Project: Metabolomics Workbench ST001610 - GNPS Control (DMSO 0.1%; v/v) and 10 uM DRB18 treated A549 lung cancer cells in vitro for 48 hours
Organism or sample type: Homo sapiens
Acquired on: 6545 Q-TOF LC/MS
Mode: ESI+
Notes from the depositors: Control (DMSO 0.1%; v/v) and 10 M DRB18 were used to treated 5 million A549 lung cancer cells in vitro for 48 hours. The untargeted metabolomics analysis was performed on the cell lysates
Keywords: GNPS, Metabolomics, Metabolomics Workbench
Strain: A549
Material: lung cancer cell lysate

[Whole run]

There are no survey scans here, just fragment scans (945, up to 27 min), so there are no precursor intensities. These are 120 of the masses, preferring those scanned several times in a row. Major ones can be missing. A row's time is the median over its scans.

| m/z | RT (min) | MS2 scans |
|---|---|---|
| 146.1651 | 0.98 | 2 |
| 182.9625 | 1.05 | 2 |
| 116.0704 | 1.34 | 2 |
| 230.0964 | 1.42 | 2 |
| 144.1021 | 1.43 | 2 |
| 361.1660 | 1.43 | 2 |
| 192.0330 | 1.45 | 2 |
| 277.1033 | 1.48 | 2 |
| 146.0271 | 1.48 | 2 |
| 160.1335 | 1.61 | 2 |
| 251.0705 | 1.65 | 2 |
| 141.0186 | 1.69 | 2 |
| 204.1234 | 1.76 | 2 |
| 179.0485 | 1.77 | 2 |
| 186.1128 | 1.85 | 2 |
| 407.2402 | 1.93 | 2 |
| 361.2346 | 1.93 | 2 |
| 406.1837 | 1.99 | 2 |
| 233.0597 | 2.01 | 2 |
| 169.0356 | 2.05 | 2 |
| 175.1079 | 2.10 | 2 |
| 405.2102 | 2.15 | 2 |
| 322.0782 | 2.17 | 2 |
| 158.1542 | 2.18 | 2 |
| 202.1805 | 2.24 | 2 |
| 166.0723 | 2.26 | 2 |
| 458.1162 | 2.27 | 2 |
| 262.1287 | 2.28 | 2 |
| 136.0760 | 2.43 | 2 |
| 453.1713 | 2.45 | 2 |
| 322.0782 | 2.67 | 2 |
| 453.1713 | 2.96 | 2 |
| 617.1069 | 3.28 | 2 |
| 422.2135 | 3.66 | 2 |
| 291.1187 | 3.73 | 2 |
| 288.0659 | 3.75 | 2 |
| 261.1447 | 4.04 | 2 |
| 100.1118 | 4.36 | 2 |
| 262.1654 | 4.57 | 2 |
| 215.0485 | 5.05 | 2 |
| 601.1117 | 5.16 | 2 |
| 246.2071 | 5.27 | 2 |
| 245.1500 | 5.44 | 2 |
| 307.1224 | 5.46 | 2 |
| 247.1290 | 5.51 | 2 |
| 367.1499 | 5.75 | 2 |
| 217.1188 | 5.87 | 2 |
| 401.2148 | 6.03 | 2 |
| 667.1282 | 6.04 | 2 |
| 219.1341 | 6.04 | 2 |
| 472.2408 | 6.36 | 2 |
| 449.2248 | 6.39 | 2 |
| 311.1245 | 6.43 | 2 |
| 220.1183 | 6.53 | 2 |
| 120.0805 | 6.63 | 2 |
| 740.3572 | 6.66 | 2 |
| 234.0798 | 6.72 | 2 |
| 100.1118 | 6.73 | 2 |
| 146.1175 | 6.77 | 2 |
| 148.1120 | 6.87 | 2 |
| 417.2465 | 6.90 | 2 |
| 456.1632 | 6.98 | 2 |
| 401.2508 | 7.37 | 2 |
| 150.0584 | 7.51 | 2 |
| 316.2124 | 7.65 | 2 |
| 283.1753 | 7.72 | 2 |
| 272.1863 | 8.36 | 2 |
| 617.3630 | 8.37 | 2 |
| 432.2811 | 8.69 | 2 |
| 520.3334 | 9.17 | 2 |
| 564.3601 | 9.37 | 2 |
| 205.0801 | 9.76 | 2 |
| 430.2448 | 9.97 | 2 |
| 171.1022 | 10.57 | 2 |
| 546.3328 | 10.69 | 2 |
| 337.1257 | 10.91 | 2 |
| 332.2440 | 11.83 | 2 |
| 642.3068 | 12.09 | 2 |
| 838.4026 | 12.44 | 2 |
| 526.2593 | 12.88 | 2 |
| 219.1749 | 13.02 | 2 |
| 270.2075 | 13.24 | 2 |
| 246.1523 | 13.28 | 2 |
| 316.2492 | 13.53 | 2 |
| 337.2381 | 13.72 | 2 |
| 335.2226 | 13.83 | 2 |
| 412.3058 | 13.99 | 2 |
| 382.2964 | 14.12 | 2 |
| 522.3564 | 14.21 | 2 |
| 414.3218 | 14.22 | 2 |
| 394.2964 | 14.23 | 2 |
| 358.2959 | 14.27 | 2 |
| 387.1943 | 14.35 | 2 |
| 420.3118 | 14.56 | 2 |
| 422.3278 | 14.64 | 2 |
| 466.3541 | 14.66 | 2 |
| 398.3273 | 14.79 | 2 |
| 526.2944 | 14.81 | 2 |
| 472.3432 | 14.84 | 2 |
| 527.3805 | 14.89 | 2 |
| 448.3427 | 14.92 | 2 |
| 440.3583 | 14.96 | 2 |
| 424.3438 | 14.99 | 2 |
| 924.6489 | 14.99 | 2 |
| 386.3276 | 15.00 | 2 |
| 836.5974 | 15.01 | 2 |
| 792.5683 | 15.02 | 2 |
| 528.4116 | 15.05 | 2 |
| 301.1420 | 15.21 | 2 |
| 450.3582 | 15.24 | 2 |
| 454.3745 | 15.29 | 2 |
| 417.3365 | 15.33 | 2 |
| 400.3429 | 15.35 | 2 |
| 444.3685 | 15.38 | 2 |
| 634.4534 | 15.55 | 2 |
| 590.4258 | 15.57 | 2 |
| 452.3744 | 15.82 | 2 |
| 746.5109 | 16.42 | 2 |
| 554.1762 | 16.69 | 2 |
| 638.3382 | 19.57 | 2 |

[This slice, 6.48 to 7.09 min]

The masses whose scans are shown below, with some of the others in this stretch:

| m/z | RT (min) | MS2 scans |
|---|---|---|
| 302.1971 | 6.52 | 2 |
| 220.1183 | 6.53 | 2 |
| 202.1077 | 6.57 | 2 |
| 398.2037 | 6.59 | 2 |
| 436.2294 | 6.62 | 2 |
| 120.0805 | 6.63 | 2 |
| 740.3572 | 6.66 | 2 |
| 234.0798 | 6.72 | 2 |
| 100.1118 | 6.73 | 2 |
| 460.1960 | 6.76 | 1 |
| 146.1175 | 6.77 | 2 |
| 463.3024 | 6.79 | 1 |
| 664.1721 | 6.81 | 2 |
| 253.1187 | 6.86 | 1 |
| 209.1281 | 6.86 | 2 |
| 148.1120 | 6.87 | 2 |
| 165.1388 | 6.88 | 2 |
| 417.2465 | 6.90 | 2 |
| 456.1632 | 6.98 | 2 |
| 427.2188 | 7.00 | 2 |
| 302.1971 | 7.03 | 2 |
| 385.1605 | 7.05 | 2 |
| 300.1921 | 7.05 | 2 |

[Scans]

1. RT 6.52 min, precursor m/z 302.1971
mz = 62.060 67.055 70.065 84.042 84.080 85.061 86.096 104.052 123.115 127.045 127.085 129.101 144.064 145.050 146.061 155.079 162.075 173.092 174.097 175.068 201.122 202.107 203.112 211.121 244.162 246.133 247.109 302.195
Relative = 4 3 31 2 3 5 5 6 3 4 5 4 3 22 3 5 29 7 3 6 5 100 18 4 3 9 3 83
[M+H]+ of C15H27NO5; best candidate, uncertain: CC1(C)CC(O)CC(C)(C)N1CCOC(=O)CCC(=O)O. A better scan would help confirm this.
Assigned peaks:
- 302.195 C15H28NO5+ (precursor)
- 246.133 C11H20NO5+ (C4H8 lost)
- 202.107 C9H16NO4+ (C6H12O lost)
- 162.075 C6H12NO4+ (C9H16O lost)
- 86.096 C5H12N+
- 70.065 C4H8N+
- 62.060 C2H8NO+
Candidates for C15H27NO5 [M+H]+, with the chance of each:
- 0.69 CC1(C)CC(O)CC(C)(C)N1CCOC(=O)CCC(=O)O
- 0.31 other

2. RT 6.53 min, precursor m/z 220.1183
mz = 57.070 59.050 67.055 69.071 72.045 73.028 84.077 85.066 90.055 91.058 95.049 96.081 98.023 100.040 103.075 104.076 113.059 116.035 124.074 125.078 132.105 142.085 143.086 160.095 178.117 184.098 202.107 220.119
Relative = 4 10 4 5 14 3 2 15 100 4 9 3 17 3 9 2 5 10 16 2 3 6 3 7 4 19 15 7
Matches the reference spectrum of pantothenic acid. Formula C9H17NO5, ion [M+H]+, structure CC(C)(CO)C(O)C(=O)NCCC(=O)O. Class: Organooxygen compounds.
Assigned peaks:
- 220.119 C9H18NO5+ (precursor)
- 202.107 C9H16NO4+ (H2O lost)
- 142.085 C7H12NO2+ (C2H6O3 lost)
- 116.035 C4H6NO3+ (C5H12O2 lost)
- 113.059 C6H9O2+ (C3H9NO3 lost)
- 103.075 C5H11O2+ (C4H7NO3 lost)
- 98.023 C4H4NO2+
- 96.081 C6H10N+ (C3H8O5 lost)
- 95.049 C6H7O+
- 90.055 C3H8NO2+ (C6H10O3 lost)
- 73.028 C3H5O2+ (C6H13NO3 lost)
- 72.045 C3H6NO+ (C6H12O4 lost)
- 69.071 C5H9+ (C4H9NO5 lost)
- 67.055 C5H7+ (C4H11NO5 lost)
- 59.050 C3H7O+ (C6H11NO4 lost)
- 57.070 C4H9+ (C5H9NO5 lost)

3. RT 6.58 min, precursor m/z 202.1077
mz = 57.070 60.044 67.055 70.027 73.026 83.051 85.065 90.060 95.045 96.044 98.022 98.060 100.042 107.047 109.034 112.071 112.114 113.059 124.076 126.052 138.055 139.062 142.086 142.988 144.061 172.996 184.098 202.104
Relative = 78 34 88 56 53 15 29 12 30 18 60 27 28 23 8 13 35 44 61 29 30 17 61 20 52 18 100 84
Appears at about the same time as scan 2, and together they fit one molecule, C9H17NO5, as [M+H]+ there and [M+H-H2O]+ here. From this scan alone: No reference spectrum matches. No confident formula. Mass differences fit C2H4O2 to 142.086. Low-mass fragments fit 142.086 C7H12NO2+, 124.076 C7H10NO+, 98.060 C5H8NO+, 67.055 C5H7+, 60.044 C2H6NO+, 57.070 C4H9+.

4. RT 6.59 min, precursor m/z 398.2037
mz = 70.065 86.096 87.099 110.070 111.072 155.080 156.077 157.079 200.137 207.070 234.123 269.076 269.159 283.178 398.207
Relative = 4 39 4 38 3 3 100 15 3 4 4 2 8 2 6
[M+H]+ of C17H27N5O6; a weak lead is CC(C)CC(NC(=O)C(N)CCC(=O)O)C(=O)NC(Cc1cnc[nH]1)C(=O)O or something close to it.
Assigned peaks:
- 398.207 C17H28N5O6+ (precursor)
- 269.159 C12H21N4O3+ (C5H7NO3 lost)
- 156.077 C6H10N3O2+
- 110.070 C5H8N3+
- 86.096 C5H12N+
- 70.065 C4H8N+

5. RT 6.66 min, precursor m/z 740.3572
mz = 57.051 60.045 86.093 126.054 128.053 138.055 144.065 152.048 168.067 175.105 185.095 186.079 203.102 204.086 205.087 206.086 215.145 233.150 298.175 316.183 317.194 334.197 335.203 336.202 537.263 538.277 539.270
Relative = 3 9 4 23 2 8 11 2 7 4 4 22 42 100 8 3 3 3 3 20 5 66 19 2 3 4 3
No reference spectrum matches. No confident formula. Low-mass fragments fit 144.065 C6H10NO3+, 60.045 C2H6NO+.

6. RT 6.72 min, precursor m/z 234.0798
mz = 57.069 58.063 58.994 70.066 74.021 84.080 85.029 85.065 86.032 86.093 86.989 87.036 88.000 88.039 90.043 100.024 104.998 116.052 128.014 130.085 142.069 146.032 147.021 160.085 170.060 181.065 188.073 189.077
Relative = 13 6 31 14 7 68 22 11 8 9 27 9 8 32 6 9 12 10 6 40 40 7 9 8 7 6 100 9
Ion C9H16NO4S+, likely [M+H]+ of C9H15NO4S; structure open. Class: Carboxylic acids and derivatives.
Assigned peaks:
- 188.073 C8H14NO2S+ (CH2O2 lost)
- 142.069 C7H12NS+ (C2H4O4 lost)
- 116.052 C5H10NS+ (C4H6O4 lost)
- 88.039 C3H6NO2+ (C6H10O2S lost)
- 86.989 C3H3OS+ (C6H13NO3 lost)
- 85.065 C5H9O+ (C4H7NO3S lost)
- 85.029 C4H5O2+ (C5H11NO2S lost)
- 84.080 C5H10N+ (C4H6O4S lost)
- 70.066 C4H8N+ (C5H8O4S lost)
- 57.069 C4H9+ (C5H7NO4S lost)
Candidates for C9H15NO4S [M+H]+, with the chance of each:
- 0.16 CC(C)CC1(C(=O)O)NC(C(=O)O)CS1 (in silico)
- 0.84 other

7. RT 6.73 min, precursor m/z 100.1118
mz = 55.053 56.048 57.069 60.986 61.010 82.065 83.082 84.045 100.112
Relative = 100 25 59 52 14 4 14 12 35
Tentative composition C6H14N+. The call may need more than this one scan.

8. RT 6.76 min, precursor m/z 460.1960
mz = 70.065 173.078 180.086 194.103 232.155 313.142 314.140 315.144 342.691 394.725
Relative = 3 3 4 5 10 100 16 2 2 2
Likely 5-methyltetrahydrofolic acid, CN1c2c(nc(N)[nH]c2=O)NCC1CNc1ccc(C(=O)NC(CCC(=O)O)C(=O)O)cc1 or a close isomer (C20H25N7O6, [M+H]+).
Assigned peaks:
- 314.140 C19H16N5+
- 194.103 C8H12N5O+
Candidates for C20H25N7O6 [M+H]+, with the chance of each:
- 0.46 5-methyltetrahydrofolic acid, CN1c2c(nc(N)[nH]c2=O)NCC1CNc1ccc(C(=O)NC(CCC(=O)O)C(=O)O)cc1
- 0.20 Nc1nc2c(c(=O)[nH]1)NC(CCNc1ccc(C(=O)NC(CCC(=O)O)C(=O)O)cc1)CN2
- 0.34 other

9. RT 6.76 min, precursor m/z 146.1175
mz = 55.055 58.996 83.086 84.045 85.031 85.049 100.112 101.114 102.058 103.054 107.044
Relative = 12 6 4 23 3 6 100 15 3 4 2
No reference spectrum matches. Tentative formulas, best first: C7H16NO2+, score 0.77. The first would be C7H15NO2 as [M+H]+. Assuming C7H16NO2+: fragment formulas: 100.112 C6H14N+, 83.086 C6H11+, 55.055 C4H7+. Mass differences fit CH2O2 to 100.112, C3H9NO2 to 55.055.

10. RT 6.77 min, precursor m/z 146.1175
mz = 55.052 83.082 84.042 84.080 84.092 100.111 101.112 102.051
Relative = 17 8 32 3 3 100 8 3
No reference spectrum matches. No confident formula. Mass differences fit CH2O2 to 100.111. Low-mass fragments fit 100.111 C6H14N+.

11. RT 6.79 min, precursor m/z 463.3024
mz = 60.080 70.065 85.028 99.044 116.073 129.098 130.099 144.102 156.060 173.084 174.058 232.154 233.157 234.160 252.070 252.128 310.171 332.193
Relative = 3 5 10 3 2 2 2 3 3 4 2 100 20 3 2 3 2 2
The ion is C22H43N2O8+.
Assigned peaks:
- 232.154 C11H22NO4+
- 85.028 C4H5O2+
- 70.065 C4H8N+

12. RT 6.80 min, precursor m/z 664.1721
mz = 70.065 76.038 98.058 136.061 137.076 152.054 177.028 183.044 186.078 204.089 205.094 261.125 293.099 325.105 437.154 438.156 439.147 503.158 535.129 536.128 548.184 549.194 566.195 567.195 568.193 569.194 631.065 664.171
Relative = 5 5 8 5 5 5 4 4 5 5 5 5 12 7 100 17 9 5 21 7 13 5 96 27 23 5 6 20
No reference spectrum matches. No confident formula. Mass differences fit C5H7NO3 to 535.129. Low-mass fragments fit 70.065 C4H8N+.

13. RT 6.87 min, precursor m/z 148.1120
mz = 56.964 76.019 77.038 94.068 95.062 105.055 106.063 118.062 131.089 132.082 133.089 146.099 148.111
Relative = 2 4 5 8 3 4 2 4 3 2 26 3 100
Tentative composition C10H14N+.

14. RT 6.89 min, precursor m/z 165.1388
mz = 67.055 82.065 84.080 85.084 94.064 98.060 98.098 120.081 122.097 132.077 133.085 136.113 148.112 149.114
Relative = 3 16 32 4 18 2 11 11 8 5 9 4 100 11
Ion C10H17N2+, likely [M+H]+ of C10H16N2; structure open.
Assigned peaks:
- 148.112 C10H14N+ (NH3 lost)
- 122.097 C8H12N+ (C2H5N lost)
- 120.081 C8H10N+ (C2H7N lost)
- 84.080 C5H10N+ (C5H7N lost)
- 82.065 C5H8N+ (C5H9N lost)
Candidates for C10H16N2 [M+H]+, with the chance of each:
- 0.07 2-(1-methylpyrrol-2-yl)piperidine, Cn1cccc1C1CCCCN1
- 0.04 6-(pyrrolidin-2-ylidenemethyl)-2,3,4,5-tetrahydropyridine, C(=C1CCCN1)C1=NCCCC1
- 0.89 other

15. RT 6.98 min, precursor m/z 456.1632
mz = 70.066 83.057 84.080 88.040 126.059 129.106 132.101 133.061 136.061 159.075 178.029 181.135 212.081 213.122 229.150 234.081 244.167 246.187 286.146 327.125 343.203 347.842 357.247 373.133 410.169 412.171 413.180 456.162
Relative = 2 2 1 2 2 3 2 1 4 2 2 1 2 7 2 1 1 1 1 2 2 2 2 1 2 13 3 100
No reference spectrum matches. No confident formula. Mass differences fit CO2 to 412.171. Low-mass fragments fit 88.040 C3H6NO2+, 84.080 C5H10N+.

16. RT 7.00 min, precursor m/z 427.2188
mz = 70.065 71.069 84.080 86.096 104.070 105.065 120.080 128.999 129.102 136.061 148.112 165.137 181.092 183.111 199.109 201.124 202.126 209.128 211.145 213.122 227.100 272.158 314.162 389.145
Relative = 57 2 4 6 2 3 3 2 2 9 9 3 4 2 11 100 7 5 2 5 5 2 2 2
Tentative composition C19H31N4O7+.
Assigned peaks:
- 213.122 C10H17N2O3+
- 209.128 C11H17N2O2+
- 201.124 C9H17N2O3+
- 199.109 C12H13N3+•
- 181.092 C4H13N4O4+
- 148.112 C10H14N+
- 86.096 C5H12N+
- 70.065 C4H8N+
Candidates for C19H30N4O7 [M+H]+, with the chance of each:
- 0.14 O=C(O)CCCNC(=O)C1CCCN1C(=O)C(CCC(=O)O)NC(=O)C1CCCN1 (in silico)
- 0.86 other

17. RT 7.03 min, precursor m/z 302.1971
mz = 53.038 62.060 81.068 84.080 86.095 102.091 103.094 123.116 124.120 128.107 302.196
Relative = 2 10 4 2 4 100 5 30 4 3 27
[M+H]+ of C15H27NO5; best candidate, uncertain: CC1(C)CC(OC(=O)CCC(=O)O)CC(C)(C)N1CCO.
Assigned peaks:
- 302.196 C15H28NO5+ (precursor)
- 123.116 C9H15+ (C6H13NO5 lost)
- 102.091 C5H12NO+
- 62.060 C2H8NO+
Candidates for C15H27NO5 [M+H]+, with the chance of each:
- 0.65 CC1(C)CC(OC(=O)CCC(=O)O)CC(C)(C)N1CCO
- 0.05 CC1(C)CC(O)CC(C)(C)N1CCOC(=O)CCC(=O)O
- 0.04 CCON1C(C)(C)CC(OC(=O)CCC(=O)O)CC1(C)C
- 0.03 CC(O)N1C(C)(C)CC(OC(=O)CCC(=O)O)CC1(C)C
- 0.23 other

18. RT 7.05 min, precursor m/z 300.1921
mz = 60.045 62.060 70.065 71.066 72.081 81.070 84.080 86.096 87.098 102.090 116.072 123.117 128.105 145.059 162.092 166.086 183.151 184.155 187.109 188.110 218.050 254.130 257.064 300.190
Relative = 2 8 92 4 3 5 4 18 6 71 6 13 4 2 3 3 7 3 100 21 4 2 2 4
Ion C14H26N3O4+, likely [M+H]+ of C14H25N3O4; structure open.
Assigned peaks:
- 300.190 C14H26N3O4+ (precursor)
- 123.117 C9H15+ (C5H11N3O4 lost)
- 102.090 C5H12NO+ (C9H14N2O3 lost)
- 86.096 C5H12N+
- 81.070 C6H9+
- 70.065 C4H8N+
- 62.060 C2H8NO+
Candidates for C14H25N3O4 [M+H]+, with the chance of each:
- 0.17 Ile-Pro-Ala, CCC(C)C(N)C(=O)N1CCCC1C(=O)NC(C)C(=O)O
- 0.03 Leu-Pro-Ala, CC(C)CC(N)C(=O)N1CCCC1C(=O)NC(C)C(=O)O
- 0.80 other

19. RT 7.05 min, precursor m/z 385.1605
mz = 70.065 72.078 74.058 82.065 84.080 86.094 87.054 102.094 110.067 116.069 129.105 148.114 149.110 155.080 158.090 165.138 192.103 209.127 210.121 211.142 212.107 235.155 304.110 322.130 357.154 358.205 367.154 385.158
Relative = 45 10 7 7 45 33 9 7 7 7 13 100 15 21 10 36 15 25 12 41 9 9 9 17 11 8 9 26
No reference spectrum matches. No confident formula. Mass differences fit C6H8O6 to 209.127. Low-mass fragments fit 165.138 C10H17N2+, 84.080 C5H10N+, 82.065 C5H8N+, 70.065 C4H8N+.

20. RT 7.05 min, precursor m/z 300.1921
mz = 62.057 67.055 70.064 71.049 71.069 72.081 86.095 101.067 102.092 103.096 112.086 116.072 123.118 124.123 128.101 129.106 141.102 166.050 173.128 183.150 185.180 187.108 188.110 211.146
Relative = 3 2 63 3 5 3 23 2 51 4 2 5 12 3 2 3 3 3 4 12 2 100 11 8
Ion C14H26N3O4+, likely [M+H]+ of C14H25N3O4; structure open.
Assigned peaks:
- 187.108 C8H15N2O3+ (C6H11NO lost)
- 102.092 C5H12NO+ (C9H14N2O3 lost)
- 86.095 C5H12N+
- 70.064 C4H8N+
Candidates for C14H25N3O4 [M+H]+, with the chance of each:
- 0.17 Ile-Pro-Ala, CCC(C)C(N)C(=O)N1CCCC1C(=O)NC(C)C(=O)O
- 0.03 Leu-Pro-Ala, CC(C)CC(N)C(=O)N1CCCC1C(=O)NC(C)C(=O)O
- 0.80 other

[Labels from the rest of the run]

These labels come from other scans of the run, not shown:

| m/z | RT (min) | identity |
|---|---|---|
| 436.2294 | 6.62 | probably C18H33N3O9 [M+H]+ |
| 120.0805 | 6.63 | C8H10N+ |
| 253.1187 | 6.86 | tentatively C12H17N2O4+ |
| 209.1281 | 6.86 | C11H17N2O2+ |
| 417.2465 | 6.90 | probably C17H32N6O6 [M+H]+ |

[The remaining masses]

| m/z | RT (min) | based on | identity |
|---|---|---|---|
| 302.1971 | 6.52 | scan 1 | tentatively CC1(C)CC(O)CC(C)(C)N1CCOC(=O)CCC(=O)O, C15H27NO5 [M+H]+, usually a lab contaminant |
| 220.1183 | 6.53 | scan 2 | putatively pantothenic acid, C9H17NO5 [M+H]+ |
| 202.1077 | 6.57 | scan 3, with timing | probably [M+H-H2O]+ of the molecule that gives 220.1183 (putatively pantothenic acid) |
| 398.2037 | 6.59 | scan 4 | tentatively CC(C)CC(NC(=O)C(N)CCC(=O)O)C(=O)NC(Cc1cnc[nH]1)C(=O)O or an isomer, C17H27N5O6 [M+H]+ |
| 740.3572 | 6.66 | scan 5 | unknown |
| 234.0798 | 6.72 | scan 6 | probably C9H15NO4S [M+H]+ |
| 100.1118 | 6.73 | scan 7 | tentatively C6H14N+ |
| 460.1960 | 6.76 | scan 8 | likely 5-methyltetrahydrofolic acid or an isomer, C20H25N7O6 [M+H]+ |
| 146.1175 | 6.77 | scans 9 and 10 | unknown |
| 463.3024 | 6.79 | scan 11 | C22H43N2O8+ |
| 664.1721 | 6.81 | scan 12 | unknown |
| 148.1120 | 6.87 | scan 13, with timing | probably [M+H-NH3]+ of the molecule that gives 165.1388 (C10H16N2) |
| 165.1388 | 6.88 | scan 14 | probably C10H16N2 [M+H]+ |
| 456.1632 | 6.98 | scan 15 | unknown |
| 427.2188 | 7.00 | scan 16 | tentatively C19H31N4O7+ |
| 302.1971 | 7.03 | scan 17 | tentatively CC1(C)CC(OC(=O)CCC(=O)O)CC(C)(C)N1CCO, C15H27NO5 [M+H]+, usually a lab contaminant |
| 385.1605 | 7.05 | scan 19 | unknown |
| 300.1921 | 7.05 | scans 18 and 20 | probably C14H25N3O4 [M+H]+ |

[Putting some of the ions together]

- At 6.53 min, 2 masses probably come from one molecule, putatively pantothenic acid (C9H17NO5): 220.1183 [M+H]+ and 202.1077 [M+H-H2O]+.
- At 6.88 min, 2 masses probably come from one molecule, C10H16N2: 165.1388 [M+H]+ and 148.1120 [M+H-NH3]+.